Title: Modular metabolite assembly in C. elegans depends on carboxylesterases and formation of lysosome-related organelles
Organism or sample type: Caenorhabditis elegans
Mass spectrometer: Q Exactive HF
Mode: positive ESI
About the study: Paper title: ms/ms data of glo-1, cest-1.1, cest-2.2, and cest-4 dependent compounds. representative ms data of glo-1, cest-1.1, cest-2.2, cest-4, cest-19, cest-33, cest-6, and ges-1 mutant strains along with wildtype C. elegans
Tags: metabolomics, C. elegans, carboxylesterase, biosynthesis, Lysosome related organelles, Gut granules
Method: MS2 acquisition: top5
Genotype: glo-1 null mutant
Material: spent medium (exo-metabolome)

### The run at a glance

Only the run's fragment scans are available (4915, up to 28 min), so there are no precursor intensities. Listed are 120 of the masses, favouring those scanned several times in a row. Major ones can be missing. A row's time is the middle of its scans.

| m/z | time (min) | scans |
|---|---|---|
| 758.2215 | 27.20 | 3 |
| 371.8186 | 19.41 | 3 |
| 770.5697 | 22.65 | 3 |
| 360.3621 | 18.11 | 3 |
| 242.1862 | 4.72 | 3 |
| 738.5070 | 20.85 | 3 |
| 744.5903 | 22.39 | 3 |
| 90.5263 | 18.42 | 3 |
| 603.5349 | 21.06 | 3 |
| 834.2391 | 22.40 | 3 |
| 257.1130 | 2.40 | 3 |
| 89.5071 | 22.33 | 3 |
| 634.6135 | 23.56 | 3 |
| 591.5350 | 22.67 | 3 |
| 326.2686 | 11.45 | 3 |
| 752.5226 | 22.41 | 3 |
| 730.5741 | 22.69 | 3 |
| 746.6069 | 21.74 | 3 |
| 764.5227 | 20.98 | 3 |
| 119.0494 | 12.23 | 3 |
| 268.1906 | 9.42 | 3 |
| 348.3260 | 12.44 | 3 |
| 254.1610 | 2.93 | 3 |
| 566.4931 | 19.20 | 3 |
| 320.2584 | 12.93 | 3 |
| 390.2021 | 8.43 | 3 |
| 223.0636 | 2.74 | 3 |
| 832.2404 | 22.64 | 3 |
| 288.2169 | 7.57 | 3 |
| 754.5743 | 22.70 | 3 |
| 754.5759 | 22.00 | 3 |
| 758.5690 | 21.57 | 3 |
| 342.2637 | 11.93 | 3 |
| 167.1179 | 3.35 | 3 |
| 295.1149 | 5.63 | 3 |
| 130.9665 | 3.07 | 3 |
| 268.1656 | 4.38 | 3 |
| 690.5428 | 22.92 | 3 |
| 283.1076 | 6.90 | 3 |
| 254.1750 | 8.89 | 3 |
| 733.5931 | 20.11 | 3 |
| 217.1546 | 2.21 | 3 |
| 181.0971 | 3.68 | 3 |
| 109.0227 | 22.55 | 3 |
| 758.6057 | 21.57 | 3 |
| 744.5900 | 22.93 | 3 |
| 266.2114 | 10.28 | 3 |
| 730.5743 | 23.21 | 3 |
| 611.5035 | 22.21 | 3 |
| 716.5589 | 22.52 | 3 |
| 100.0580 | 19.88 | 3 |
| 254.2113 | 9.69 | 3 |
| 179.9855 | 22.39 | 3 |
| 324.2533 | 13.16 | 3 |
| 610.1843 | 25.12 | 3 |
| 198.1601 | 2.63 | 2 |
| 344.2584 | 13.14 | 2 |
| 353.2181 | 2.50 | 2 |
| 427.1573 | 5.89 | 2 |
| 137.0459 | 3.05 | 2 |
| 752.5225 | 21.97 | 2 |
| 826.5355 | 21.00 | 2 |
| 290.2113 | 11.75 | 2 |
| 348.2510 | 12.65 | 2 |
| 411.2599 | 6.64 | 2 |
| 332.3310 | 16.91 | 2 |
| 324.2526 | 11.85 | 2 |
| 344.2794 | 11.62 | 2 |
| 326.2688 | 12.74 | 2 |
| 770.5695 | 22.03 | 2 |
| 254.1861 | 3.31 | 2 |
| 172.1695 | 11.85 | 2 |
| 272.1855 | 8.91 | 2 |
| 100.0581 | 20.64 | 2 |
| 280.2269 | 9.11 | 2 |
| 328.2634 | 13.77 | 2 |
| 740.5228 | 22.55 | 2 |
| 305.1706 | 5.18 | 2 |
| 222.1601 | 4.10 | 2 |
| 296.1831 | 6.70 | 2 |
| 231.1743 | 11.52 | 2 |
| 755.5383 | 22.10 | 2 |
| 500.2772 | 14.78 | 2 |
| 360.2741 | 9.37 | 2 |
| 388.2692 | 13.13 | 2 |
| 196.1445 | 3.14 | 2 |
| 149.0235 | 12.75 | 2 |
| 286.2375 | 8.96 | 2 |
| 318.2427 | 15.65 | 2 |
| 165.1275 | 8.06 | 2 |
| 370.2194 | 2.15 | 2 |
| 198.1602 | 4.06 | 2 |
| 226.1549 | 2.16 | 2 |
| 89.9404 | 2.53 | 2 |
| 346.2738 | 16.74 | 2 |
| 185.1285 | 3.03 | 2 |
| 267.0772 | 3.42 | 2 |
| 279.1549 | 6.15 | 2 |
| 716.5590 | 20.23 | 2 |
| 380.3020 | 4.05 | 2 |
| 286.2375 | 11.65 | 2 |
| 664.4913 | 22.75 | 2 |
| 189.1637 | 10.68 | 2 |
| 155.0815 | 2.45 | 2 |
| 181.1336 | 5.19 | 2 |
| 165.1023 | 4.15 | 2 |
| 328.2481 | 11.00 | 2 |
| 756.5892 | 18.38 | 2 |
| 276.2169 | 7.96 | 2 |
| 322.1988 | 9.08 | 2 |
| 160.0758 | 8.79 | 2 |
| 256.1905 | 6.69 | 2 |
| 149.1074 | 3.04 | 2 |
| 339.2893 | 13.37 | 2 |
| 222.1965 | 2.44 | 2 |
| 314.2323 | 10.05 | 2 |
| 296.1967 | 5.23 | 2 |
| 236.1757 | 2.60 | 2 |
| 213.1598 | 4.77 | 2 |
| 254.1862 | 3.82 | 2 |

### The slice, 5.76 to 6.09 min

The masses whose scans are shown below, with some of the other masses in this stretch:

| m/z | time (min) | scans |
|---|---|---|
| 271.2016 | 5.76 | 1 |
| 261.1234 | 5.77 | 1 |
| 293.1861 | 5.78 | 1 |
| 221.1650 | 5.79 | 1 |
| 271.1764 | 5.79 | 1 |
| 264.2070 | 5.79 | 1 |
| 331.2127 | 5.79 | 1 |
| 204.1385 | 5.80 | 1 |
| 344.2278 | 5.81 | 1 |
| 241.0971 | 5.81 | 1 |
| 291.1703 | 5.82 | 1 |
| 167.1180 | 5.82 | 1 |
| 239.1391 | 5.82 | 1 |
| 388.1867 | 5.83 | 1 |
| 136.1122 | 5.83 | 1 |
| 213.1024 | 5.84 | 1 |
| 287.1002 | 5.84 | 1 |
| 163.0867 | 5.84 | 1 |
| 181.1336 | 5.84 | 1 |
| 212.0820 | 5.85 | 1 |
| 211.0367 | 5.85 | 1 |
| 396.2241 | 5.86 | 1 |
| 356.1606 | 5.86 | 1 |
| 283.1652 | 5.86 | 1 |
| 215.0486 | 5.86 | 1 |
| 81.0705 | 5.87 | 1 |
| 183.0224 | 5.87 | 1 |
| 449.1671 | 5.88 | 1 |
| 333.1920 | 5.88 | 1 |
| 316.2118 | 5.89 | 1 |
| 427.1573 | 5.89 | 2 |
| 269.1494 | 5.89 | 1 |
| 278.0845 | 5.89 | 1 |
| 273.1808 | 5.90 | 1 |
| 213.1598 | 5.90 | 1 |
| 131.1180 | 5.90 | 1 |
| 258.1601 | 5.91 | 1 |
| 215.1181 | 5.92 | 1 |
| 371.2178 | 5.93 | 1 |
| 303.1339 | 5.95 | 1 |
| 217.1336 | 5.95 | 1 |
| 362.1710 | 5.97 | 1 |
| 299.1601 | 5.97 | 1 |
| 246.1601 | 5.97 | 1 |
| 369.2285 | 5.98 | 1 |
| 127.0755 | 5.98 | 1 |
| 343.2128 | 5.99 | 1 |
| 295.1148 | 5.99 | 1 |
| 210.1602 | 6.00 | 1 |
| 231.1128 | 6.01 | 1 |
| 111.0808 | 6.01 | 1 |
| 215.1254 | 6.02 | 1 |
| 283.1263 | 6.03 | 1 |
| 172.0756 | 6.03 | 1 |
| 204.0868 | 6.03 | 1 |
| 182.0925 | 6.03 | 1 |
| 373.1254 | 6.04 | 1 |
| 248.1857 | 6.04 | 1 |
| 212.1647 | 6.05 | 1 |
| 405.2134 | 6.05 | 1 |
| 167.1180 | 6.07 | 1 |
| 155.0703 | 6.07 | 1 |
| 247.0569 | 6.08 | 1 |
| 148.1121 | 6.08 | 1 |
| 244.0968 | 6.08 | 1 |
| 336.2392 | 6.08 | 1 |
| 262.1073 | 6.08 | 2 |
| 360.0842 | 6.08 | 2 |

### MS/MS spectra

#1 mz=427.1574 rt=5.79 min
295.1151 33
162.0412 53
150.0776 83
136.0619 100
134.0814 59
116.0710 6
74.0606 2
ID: Ion C16H23N6O8+, likely [M+H]+ of C16H22N6O8; structure open. (p = 0.97).
Possible structures for C16H22N6O8 [M+H]+ (probability):
  COC(=O)C(NC(=O)Nc1ncnc2c1ncn2C1OC(CO)C(O)C1O)C(C)O (in silico) 15%
  CCC(O)C(NC(=O)Nc1ncnc2c1ncn2C1OC(CO)C(O)C1O)C(=O)O 6%
  CC(O)C(C(=O)O)N(C)C(=O)Nc1ncnc2c1ncn2C1OC(CO)C(O)C1O (in silico) 3%
  not listed 76%
Annotated peaks:
  116.0710: C5H10NO2+
  134.0814: C5H12NO3+
  295.1151: C10H19N2O8+ (C6H4N4 lost)

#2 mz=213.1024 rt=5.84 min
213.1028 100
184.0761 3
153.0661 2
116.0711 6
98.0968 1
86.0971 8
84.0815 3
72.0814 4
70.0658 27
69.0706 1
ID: Tentative composition C13H13N2O+. (p = 0.82).
Annotated peaks:
  69.0706: C5H9+ (C8H4N2O lost)
  70.0658: C4H8N+ (C9H5NO lost)
  184.0761: C12H10NO+ (CH3N lost)
  213.1028: C13H13N2O+ precursor

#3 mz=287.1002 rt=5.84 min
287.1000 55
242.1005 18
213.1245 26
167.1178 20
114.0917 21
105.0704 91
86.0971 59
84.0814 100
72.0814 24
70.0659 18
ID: Tentative composition C13H16N2NaO4+. (p = 0.68).
Possible structures for C13H16N2O4 [M+Na]+ (probability):
  Phenylacetylglutamine, NC(=O)CCC(NC(=O)Cc1ccccc1)C(=O)O 22%
  not listed 78%
Annotated peaks:
  70.0659: C4H8N+
  72.0814: C4H10N+
  84.0814: C5H10N+
  86.0971: C5H12N+
  105.0704: C8H9+ (C5H7N2NaO4 lost)
  114.0917: C6H12NO+ (C7H4NNaO3 lost)
  167.1178: C9H15N2O+ (C4HNaO3 lost)
  287.1000: C13H16N2NaO4+ precursor

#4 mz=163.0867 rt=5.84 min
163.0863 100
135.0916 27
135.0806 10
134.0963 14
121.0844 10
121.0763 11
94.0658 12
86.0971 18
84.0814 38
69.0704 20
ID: Ion C9H11N2O+, likely [M+H]+ of C9H10N2O; structure open.

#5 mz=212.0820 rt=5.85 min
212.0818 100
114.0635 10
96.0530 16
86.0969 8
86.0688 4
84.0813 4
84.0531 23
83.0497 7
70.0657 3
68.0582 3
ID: Fragments with one fitting formula: 70.0657 C4H8N+. No formula scored well. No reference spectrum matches.

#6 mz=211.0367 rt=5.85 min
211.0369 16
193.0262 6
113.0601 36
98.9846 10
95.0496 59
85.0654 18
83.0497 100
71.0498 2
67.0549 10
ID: Composition C6H12O6P+; not identified further. (p = 0.98).
Possible structures for C6H11O6P [M+H]+ (probability):
  CC1OC2COP(=O)(O)OC2C1O 7%
  CC1(O)COC2COP(=O)(O)OC21 7%
  not listed 86%
Annotated peaks:
  67.0549: C5H7+ (CH5O6P lost)
  83.0497: C5H7O+ (CH5O5P lost)
  85.0654: C5H9O+ (CH3O5P lost)
  95.0496: C6H7O+
  98.9846: H4O4P+ (C6H8O2 lost)
  113.0601: C6H9O2+ (H3PO4 lost)
  193.0262: C6H10O5P+ (H2O lost)
  211.0369: C6H12O6P+ precursor

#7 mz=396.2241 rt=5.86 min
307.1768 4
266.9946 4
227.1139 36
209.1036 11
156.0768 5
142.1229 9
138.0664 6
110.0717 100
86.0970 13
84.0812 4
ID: Ion C18H30N5O5+, likely [M+H]+ of C18H29N5O5; structure open. (p = 0.97). Likely class: Polypeptides.
Annotated peaks:
  84.0812: C5H10N+
  86.0970: C5H12N+
  110.0717: C5H8N3+
  138.0664: C6H8N3O+
  142.1229: C8H16NO+
  156.0768: C6H10N3O2+
  209.1036: C9H13N4O2+ (C9H17NO3 lost)
  227.1139: C9H15N4O3+ (C9H15NO2 lost)

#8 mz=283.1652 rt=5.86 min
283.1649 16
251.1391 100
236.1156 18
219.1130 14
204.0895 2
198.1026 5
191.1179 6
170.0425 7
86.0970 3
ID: Tentative composition C14H23N2O4+.

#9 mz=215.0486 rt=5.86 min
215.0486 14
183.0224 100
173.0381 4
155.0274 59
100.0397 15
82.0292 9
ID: Ion C8H11N2O3S+, likely [M+H]+ of C8H10N2O3S; structure open. (p = 1.00).
Possible structures for C8H10N2O3S [M+H]+ (probability):
  methyl 2-(2-methylsulfanyl-6-oxo-1H-pyrimidin-5-yl)acetate, COC(=O)Cc1cnc(SC)[nH]c1=O 10%
  methyl 2-(4-methoxypyrimidin-2-yl)sulfanylacetate, COC(=O)CSc1nccc(OC)n1 3%
  not listed 87%
Annotated peaks:
  82.0292: C4H4NO+ (C4H7NO2S lost)
  100.0397: C4H6NO2+ (C4H5NOS lost)
  155.0274: C6H7N2OS+ (C2H4O2 lost)
  173.0381: C6H9N2O2S+ (C2H2O lost)
  183.0224: C7H7N2O2S+ (CH4O lost)
  215.0486: C8H11N2O3S+ precursor

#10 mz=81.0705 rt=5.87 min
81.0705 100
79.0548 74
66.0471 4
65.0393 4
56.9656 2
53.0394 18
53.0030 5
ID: Precursor loses C2H4 to 53.0394. Fragments with one fitting formula: 79.0548 C6H7+, 65.0393 C5H5+. No formula scored well. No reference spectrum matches.

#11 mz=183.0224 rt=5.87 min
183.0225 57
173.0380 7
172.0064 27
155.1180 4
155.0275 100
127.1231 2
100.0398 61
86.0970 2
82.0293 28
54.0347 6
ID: Tentative composition C7H7N2O2S+. Possibly formed in the source. (p = 0.90).
Annotated peaks:
  54.0347: C3H4N+ (C4H3NO2S lost)
  82.0293: C4H4NO+ (C3H3NOS lost)
  155.0275: C6H7N2OS+ (CO lost)
  183.0225: C7H7N2O2S+ precursor

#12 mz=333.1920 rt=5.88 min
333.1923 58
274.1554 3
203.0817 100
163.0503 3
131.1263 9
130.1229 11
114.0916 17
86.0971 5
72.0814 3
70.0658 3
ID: Candidate ion formulas, none certain: C17H25N4O3+, score 0.69. If right, neutral C17H24N4O3, [M+H]+. If C17H25N4O3+: fragment formulas: 203.0817 C11H11N2O2+, 130.1229 C7H16NO+, 114.0916 C6H12NO+, 86.0971 C5H12N+. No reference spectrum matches.

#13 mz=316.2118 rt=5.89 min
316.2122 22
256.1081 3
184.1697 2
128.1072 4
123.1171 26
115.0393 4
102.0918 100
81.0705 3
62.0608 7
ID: Ion C16H30NO5+, likely [M+H]+ of C16H29NO5; structure open. (p = 0.91). Likely class: Fatty Acyls.
Possible structures for C16H29NO5 [M+H]+ (probability):
  COC(=O)CCC(=O)OCCN1C(C)(C)CC(O)CC1(C)C 6%
  CC1(C)CC(OC(=O)CCCC(=O)O)CC(C)(C)N1CCO (in silico) 3%
  COC(=O)CCC(=O)OC1CC(C)(C)N(CCO)C(C)(C)C1 (in silico) 3%
  not listed 88%
Annotated peaks:
  62.0608: C2H8NO+
  102.0918: C5H12NO+
  123.1171: C9H15+ (C7H15NO5 lost)
  316.2122: C16H30NO5+ precursor

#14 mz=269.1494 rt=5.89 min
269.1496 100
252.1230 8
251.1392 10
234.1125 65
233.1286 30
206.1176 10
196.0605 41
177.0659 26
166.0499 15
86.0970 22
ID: Composition C13H21N2O4+; not identified further. (p = 0.94).
Annotated peaks:
  86.0970: C5H12N+ (C8H9NO4 lost)
  166.0499: C8H8NO3+ (C5H13NO lost)
  196.0605: C9H10NO4+ (C4H11N lost)
  206.1176: C12H16NO2+ (CH5NO2 lost)
  233.1286: C13H17N2O2+ (2 H2O lost)
  234.1125: C13H16NO3+ (H2O + NH3 lost)
  251.1392: C13H19N2O3+ (H2O lost)
  269.1496: C13H21N2O4+ precursor

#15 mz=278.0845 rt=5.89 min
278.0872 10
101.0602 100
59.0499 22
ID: Composition C14H16NO3S+; not identified further. (p = 0.92).
Annotated peaks:
  59.0499: C3H7O+
  101.0602: C5H9O2+ (C9H7NOS lost)
  278.0872: C14H16NO3S+ precursor

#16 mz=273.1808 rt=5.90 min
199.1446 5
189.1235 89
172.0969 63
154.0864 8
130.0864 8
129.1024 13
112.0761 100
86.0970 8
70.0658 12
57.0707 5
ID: Ion C13H25N2O4+, likely [M+H]+ of C13H24N2O4; structure open. (p = 0.72).
Annotated peaks:
  57.0707: C4H9+
  70.0658: C4H8N+
  86.0970: C5H12N+ (C8H13NO4 lost)
  112.0761: C6H10NO+ (C7H15NO3 lost)
  129.1024: C6H13N2O+ (C7H12O3 lost)
  130.0864: C6H12NO2+ (C7H13NO2 lost)
  154.0864: C8H12NO2+ (C5H13NO2 lost)
  172.0969: C8H14NO3+ (C5H11NO lost)
  189.1235: C8H17N2O3+ (C5H8O lost)
  199.1446: C10H19N2O2+ (C3H6O2 lost)

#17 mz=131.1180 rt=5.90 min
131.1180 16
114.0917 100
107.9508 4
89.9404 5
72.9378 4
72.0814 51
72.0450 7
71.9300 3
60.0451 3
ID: Ion C6H15N2O+, likely [M+H]+ of C6H14N2O; structure open. (p = 0.99). Likely class: Carboximidic acids and derivatives.
Possible structures for C6H14N2O [M+H]+ (probability):
  N-acetylputrescine, CC(=O)NCCCCN 29%
  not listed 71%
Annotated peaks:
  72.0450: C3H6NO+ (C3H9N lost)
  72.0814: C4H10N+ (C2H5NO lost)
  114.0917: C6H12NO+ (NH3 lost)
  131.1180: C6H15N2O+ precursor

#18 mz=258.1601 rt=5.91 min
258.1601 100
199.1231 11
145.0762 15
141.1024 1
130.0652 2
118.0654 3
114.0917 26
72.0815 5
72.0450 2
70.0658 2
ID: Composition C15H20N3O+; not identified further. (p = 0.94).
Annotated peaks:
  70.0658: C4H8N+ (C11H12N2O lost)
  72.0450: C3H6NO+ (C12H14N2 lost)
  72.0815: C4H10N+ (C11H10N2O lost)
  114.0917: C6H12NO+ (C9H8N2 lost)
  118.0654: C8H8N+ (C7H12N2O lost)
  130.0652: C9H8N+ (C6H12N2O lost)
  141.1024: C7H13N2O+ (C8H7N lost)
  145.0762: C9H9N2+ (C6H11NO lost)
  199.1231: C13H15N2+ (C2H5NO lost)
  258.1601: C15H20N3O+ precursor

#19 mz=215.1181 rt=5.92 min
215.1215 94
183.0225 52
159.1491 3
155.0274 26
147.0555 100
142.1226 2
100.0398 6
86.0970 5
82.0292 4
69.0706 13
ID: Precursor loses C5H8 to 147.0555. Fragments with one fitting formula: 147.0555 C8H7N2O+, 69.0706 C5H9+. No formula scored well. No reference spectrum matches.

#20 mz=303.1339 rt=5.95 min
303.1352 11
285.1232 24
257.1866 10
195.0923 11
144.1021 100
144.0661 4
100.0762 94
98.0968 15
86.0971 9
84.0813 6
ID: Ion C16H19N2O4+, likely [M+H]+ of C16H18N2O4; structure open. (p = 0.89).
Annotated peaks:
  84.0813: C5H10N+
  86.0971: C5H12N+
  98.0968: C6H12N+
  100.0762: C5H10NO+
  144.1021: C7H14NO2+ (C9H5NO2 lost)
  195.0923: C13H11N2+ (C3H8O4 lost)
  303.1352: C16H19N2O4+ precursor

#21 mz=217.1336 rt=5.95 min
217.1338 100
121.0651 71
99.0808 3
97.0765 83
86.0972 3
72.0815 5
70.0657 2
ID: Composition C13H17N2O+; not identified further. (p = 0.98).
Annotated peaks:
  72.0815: C4H10N+ (C9H7NO lost)
  97.0765: C5H9N2+ (C8H8O lost)
  121.0651: C8H9O+ (C5H8N2 lost)
  217.1338: C13H17N2O+ precursor

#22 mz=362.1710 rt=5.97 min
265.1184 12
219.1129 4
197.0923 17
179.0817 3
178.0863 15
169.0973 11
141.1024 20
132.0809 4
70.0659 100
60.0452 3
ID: Ion C18H24N3O5+, likely [M+H]+ of C18H23N3O5; structure open. (p = 0.94). Likely class: Carboxylic acids and derivatives.
Annotated peaks:
  70.0659: C4H8N+
  141.1024: C7H13N2O+
  169.0973: C8H13N2O2+ (C10H11NO3 lost)
  178.0863: C10H12NO2+ (C8H12N2O3 lost)
  197.0923: C9H13N2O3+ (C9H11NO2 lost)
  219.1129: C12H15N2O2+ (C6H9NO3 lost)

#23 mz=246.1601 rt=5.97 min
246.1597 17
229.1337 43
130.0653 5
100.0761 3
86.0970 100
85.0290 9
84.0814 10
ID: Ion C14H20N3O+, likely [M+H]+ of C14H19N3O; structure open. (p = 0.93).
Possible structures for C14H19N3O [M+H]+ (probability):
  NCCCCCNC(=O)c1cc2ccccc2[nH]1 47%
  not listed 53%
Annotated peaks:
  84.0814: C5H10N+ (C9H10N2O lost)
  86.0970: C5H12N+ (C9H8N2O lost)
  130.0653: C9H8N+ (C5H12N2O lost)
  229.1337: C14H17N2O+ (NH3 lost)
  246.1597: C14H20N3O+ precursor

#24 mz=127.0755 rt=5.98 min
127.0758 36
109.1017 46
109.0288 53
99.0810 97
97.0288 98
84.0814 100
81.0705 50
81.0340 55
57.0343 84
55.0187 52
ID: Precursor loses CO to 99.0810, CH2O2 to 81.0705, C2H6O to 81.0340. Fragments with one fitting formula: 99.0810 C6H11O+, 97.0288 C5H5O2+, 81.0705 C6H9+, 81.0340 C5H5O+. No formula scored well. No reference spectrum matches.

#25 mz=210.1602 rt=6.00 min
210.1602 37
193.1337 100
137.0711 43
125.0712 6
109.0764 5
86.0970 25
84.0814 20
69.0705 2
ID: Ion C11H20N3O+, likely [M+H]+ of C11H19N3O; structure open. (p = 0.95).
Annotated peaks:
  84.0814: C5H10N+ (C6H10N2O lost)
  86.0970: C5H12N+ (C6H8N2O lost)
  109.0764: C6H9N2+ (C5H11NO lost)
  125.0712: C6H9N2O+ (C5H11N lost)
  137.0711: C7H9N2O+ (C4H11N lost)
  193.1337: C11H17N2O+ (NH3 lost)
  210.1602: C11H20N3O+ precursor

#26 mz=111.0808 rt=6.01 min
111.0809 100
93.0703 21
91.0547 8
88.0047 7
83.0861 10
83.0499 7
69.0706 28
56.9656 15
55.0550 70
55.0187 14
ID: Composition C7H11O+; not identified further. (p = 1.00).
Possible structures for C7H12O2 [M+H-H2O]+ (probability):
  2-heptenoic acid, CCCCC=CC(=O)O 13%
  5-propyloxolan-2-one, CCCC1CCC(=O)O1 6%
  not listed 81%
Annotated peaks:
  55.0187: C3H3O+ (C4H8 lost)
  55.0550: C4H7+ (C3H4O lost)
  69.0706: C5H9+ (C2H2O lost)
  83.0499: C5H7O+ (C2H4 lost)
  83.0861: C6H11+ (CO lost)
  93.0703: C7H9+ (H2O lost)
  111.0809: C7H11O+ precursor

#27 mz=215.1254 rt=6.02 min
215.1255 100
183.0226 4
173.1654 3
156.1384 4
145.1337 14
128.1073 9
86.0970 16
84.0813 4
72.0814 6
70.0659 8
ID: Fragments with one fitting formula: 145.1337 C7H17N2O+, 86.0970 C5H12N+, 84.0813 C5H10N+, 72.0814 C4H10N+. No formula scored well. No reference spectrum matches.

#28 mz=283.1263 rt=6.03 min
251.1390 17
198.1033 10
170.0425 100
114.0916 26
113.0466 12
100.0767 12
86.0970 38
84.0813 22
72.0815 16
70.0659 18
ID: Fragments with one fitting formula: 114.0916 C6H12NO+, 86.0970 C5H12N+, 84.0813 C5H10N+, 72.0815 C4H10N+, 70.0659 C4H8N+. No formula scored well. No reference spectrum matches.

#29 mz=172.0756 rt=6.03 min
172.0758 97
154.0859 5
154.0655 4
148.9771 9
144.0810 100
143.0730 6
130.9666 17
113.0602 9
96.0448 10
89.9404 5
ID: Composition C11H10NO+; not identified further. (p = 0.93).
Annotated peaks:
  96.0448: C5H6NO+ (C6H4 lost)
  144.0810: C10H10N+ (CO lost)
  172.0758: C11H10NO+ precursor

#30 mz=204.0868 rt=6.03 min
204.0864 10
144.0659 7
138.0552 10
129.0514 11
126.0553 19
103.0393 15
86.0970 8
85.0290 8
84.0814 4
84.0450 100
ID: Composition C8H14NO5+; not identified further. (p = 0.99).
Annotated peaks:
  84.0450: C4H6NO+ (C4H8O4 lost)
  84.0814: C5H10N+ (C3H4O5 lost)
  85.0290: C4H5O2+ (C4H9NO3 lost)
  86.0970: C5H12N+ (C3H2O5 lost)
  103.0393: C4H7O3+ (C4H7NO2 lost)
  126.0553: C6H8NO2+ (C2H6O3 lost)
  138.0552: C7H8NO2+
  144.0659: C6H10NO3+ (C2H4O2 lost)
  204.0864: C8H14NO5+ precursor

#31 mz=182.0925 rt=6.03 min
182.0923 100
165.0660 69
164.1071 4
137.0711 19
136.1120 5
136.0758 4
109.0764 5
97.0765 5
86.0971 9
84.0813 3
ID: Composition C8H12N3O2+; not identified further. (p = 0.96).
Annotated peaks:
  84.0813: C5H10N+ (C3H2N2O2 lost)
  86.0971: C5H12N+ (C3N2O2 lost)
  97.0765: C5H9N2+ (C3H3NO2 lost)
  109.0764: C6H9N2+ (C2H3NO2 lost)
  137.0711: C7H9N2O+ (CH3NO lost)
  165.0660: C8H9N2O2+ (NH3 lost)
  182.0923: C8H12N3O2+ precursor

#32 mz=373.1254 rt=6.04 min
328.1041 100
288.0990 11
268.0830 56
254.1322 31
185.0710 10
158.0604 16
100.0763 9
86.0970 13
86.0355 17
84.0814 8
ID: Precursor loses CH3NO to 328.1041. Fragments with one fitting formula: 158.0604 C10H8NO+, 100.0763 C5H10NO+, 86.0970 C5H12N+, 84.0814 C5H10N+. No formula scored well. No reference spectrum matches.

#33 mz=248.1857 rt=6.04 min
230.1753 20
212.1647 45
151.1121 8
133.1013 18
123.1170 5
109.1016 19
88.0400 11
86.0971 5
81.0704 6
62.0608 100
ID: Composition C12H26NO4+; not identified further. (p = 1.00). Likely class: Organonitrogen compounds.
Annotated peaks:
  62.0608: C2H8NO+ (C10H18O3 lost)
  81.0704: C6H9+
  86.0971: C5H12N+ (C7H14O4 lost)
  88.0400: C3H6NO2+ (C9H20O2 lost)
  109.1016: C8H13+
  123.1170: C9H15+
  133.1013: C10H13+
  151.1121: C10H15O+
  212.1647: C12H22NO2+ (2 H2O lost)
  230.1753: C12H24NO3+ (H2O lost)

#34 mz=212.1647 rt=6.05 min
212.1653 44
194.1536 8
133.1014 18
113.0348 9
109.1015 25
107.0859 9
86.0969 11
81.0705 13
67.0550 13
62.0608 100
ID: Composition C12H22NO2+; not identified further. (p = 0.99).
Annotated peaks:
  62.0608: C2H8NO+ (C10H14O lost)
  67.0550: C5H7+ (C7H15NO2 lost)
  81.0705: C6H9+ (C6H13NO2 lost)
  86.0969: C5H12N+ (C7H10O2 lost)
  107.0859: C8H11+ (C4H11NO2 lost)
  109.1015: C8H13+ (C4H9NO2 lost)
  133.1014: C10H13+
  212.1653: C12H22NO2+ precursor

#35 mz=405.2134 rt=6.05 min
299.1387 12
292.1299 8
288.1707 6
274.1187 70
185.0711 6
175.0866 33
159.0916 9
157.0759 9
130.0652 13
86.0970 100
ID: Tentative composition C20H29N4O5+. (p = 0.57).
Annotated peaks:
  86.0970: C5H12N+
  130.0652: C9H8N+
  157.0759: C10H9N2+
  159.0916: C10H11N2+
  175.0866: C10H11N2O+
  185.0711: C11H9N2O+
  292.1299: C14H18N3O4+ (C6H11NO lost)

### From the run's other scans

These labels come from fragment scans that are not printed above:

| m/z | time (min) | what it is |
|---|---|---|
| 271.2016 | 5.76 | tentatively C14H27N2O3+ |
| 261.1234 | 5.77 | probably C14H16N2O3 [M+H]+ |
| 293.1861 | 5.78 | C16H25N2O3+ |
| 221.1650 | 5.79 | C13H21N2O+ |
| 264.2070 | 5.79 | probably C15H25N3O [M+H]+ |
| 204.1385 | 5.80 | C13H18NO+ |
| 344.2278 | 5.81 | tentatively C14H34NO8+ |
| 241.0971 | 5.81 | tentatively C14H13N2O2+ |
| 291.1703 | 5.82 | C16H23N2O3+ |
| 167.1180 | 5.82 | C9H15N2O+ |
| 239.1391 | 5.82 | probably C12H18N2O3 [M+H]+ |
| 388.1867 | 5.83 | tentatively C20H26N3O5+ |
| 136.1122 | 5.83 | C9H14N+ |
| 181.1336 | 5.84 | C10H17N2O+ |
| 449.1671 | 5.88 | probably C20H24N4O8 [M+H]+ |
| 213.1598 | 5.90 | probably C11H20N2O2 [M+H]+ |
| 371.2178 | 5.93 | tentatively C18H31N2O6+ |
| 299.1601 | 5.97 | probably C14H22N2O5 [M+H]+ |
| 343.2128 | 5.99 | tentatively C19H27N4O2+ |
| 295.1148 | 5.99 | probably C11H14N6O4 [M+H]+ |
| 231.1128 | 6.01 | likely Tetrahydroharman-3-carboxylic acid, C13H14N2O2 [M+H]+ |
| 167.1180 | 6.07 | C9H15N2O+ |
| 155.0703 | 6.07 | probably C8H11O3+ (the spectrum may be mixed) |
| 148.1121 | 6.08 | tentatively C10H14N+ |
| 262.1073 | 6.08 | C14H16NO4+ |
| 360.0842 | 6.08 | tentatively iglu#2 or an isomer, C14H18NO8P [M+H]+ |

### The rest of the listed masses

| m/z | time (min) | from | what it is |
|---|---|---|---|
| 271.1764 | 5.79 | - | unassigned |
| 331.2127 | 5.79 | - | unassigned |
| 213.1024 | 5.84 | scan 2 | tentatively C13H13N2O+ |
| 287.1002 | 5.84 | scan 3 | tentatively C13H16N2NaO4+ |
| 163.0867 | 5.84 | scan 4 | probably C9H10N2O [M+H]+ |
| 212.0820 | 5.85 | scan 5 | unassigned |
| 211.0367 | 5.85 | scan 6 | C6H12O6P+ |
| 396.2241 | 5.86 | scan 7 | probably C18H29N5O5 [M+H]+ |
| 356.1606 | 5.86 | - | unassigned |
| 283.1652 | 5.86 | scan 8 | tentatively C14H23N2O4+ |
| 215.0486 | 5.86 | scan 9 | probably C8H10N2O3S [M+H]+ |
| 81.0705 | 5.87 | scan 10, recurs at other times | unassigned (perhaps background, or a peak's tail) |
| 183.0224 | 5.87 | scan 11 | tentatively C7H7N2O2S+ |
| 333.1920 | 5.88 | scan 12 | unassigned |
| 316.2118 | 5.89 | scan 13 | probably C16H29NO5 [M+H]+ |
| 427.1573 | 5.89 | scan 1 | probably C16H22N6O8 [M+H]+ |
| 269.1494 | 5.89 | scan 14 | C13H21N2O4+ |
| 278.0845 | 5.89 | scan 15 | C14H16NO3S+ |
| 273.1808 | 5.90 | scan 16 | probably C13H24N2O4 [M+H]+ |
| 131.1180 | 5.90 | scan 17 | probably C6H14N2O [M+H]+ |
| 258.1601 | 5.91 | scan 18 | C15H20N3O+ |
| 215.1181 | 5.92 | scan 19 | unassigned |
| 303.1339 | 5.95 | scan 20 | probably C16H18N2O4 [M+H]+ |
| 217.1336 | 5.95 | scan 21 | C13H17N2O+ |
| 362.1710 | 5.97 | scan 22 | probably C18H23N3O5 [M+H]+ |
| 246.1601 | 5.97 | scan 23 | probably C14H19N3O [M+H]+ |
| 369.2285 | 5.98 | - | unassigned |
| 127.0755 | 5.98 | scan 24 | unassigned |
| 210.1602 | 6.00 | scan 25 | probably C11H19N3O [M+H]+ |
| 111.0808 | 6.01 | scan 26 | C7H11O+ |
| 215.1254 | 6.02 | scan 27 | unassigned |
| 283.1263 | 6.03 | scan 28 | unassigned |
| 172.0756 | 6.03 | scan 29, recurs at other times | C11H10NO+ (perhaps background, or a peak's tail) |
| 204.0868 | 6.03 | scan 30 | C8H14NO5+ |
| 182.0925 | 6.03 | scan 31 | C8H12N3O2+ |
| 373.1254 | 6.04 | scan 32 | unassigned |
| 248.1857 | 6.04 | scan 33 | C12H26NO4+ |
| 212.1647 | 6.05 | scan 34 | C12H22NO2+ |
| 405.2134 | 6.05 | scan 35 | tentatively C20H29N4O5+ |
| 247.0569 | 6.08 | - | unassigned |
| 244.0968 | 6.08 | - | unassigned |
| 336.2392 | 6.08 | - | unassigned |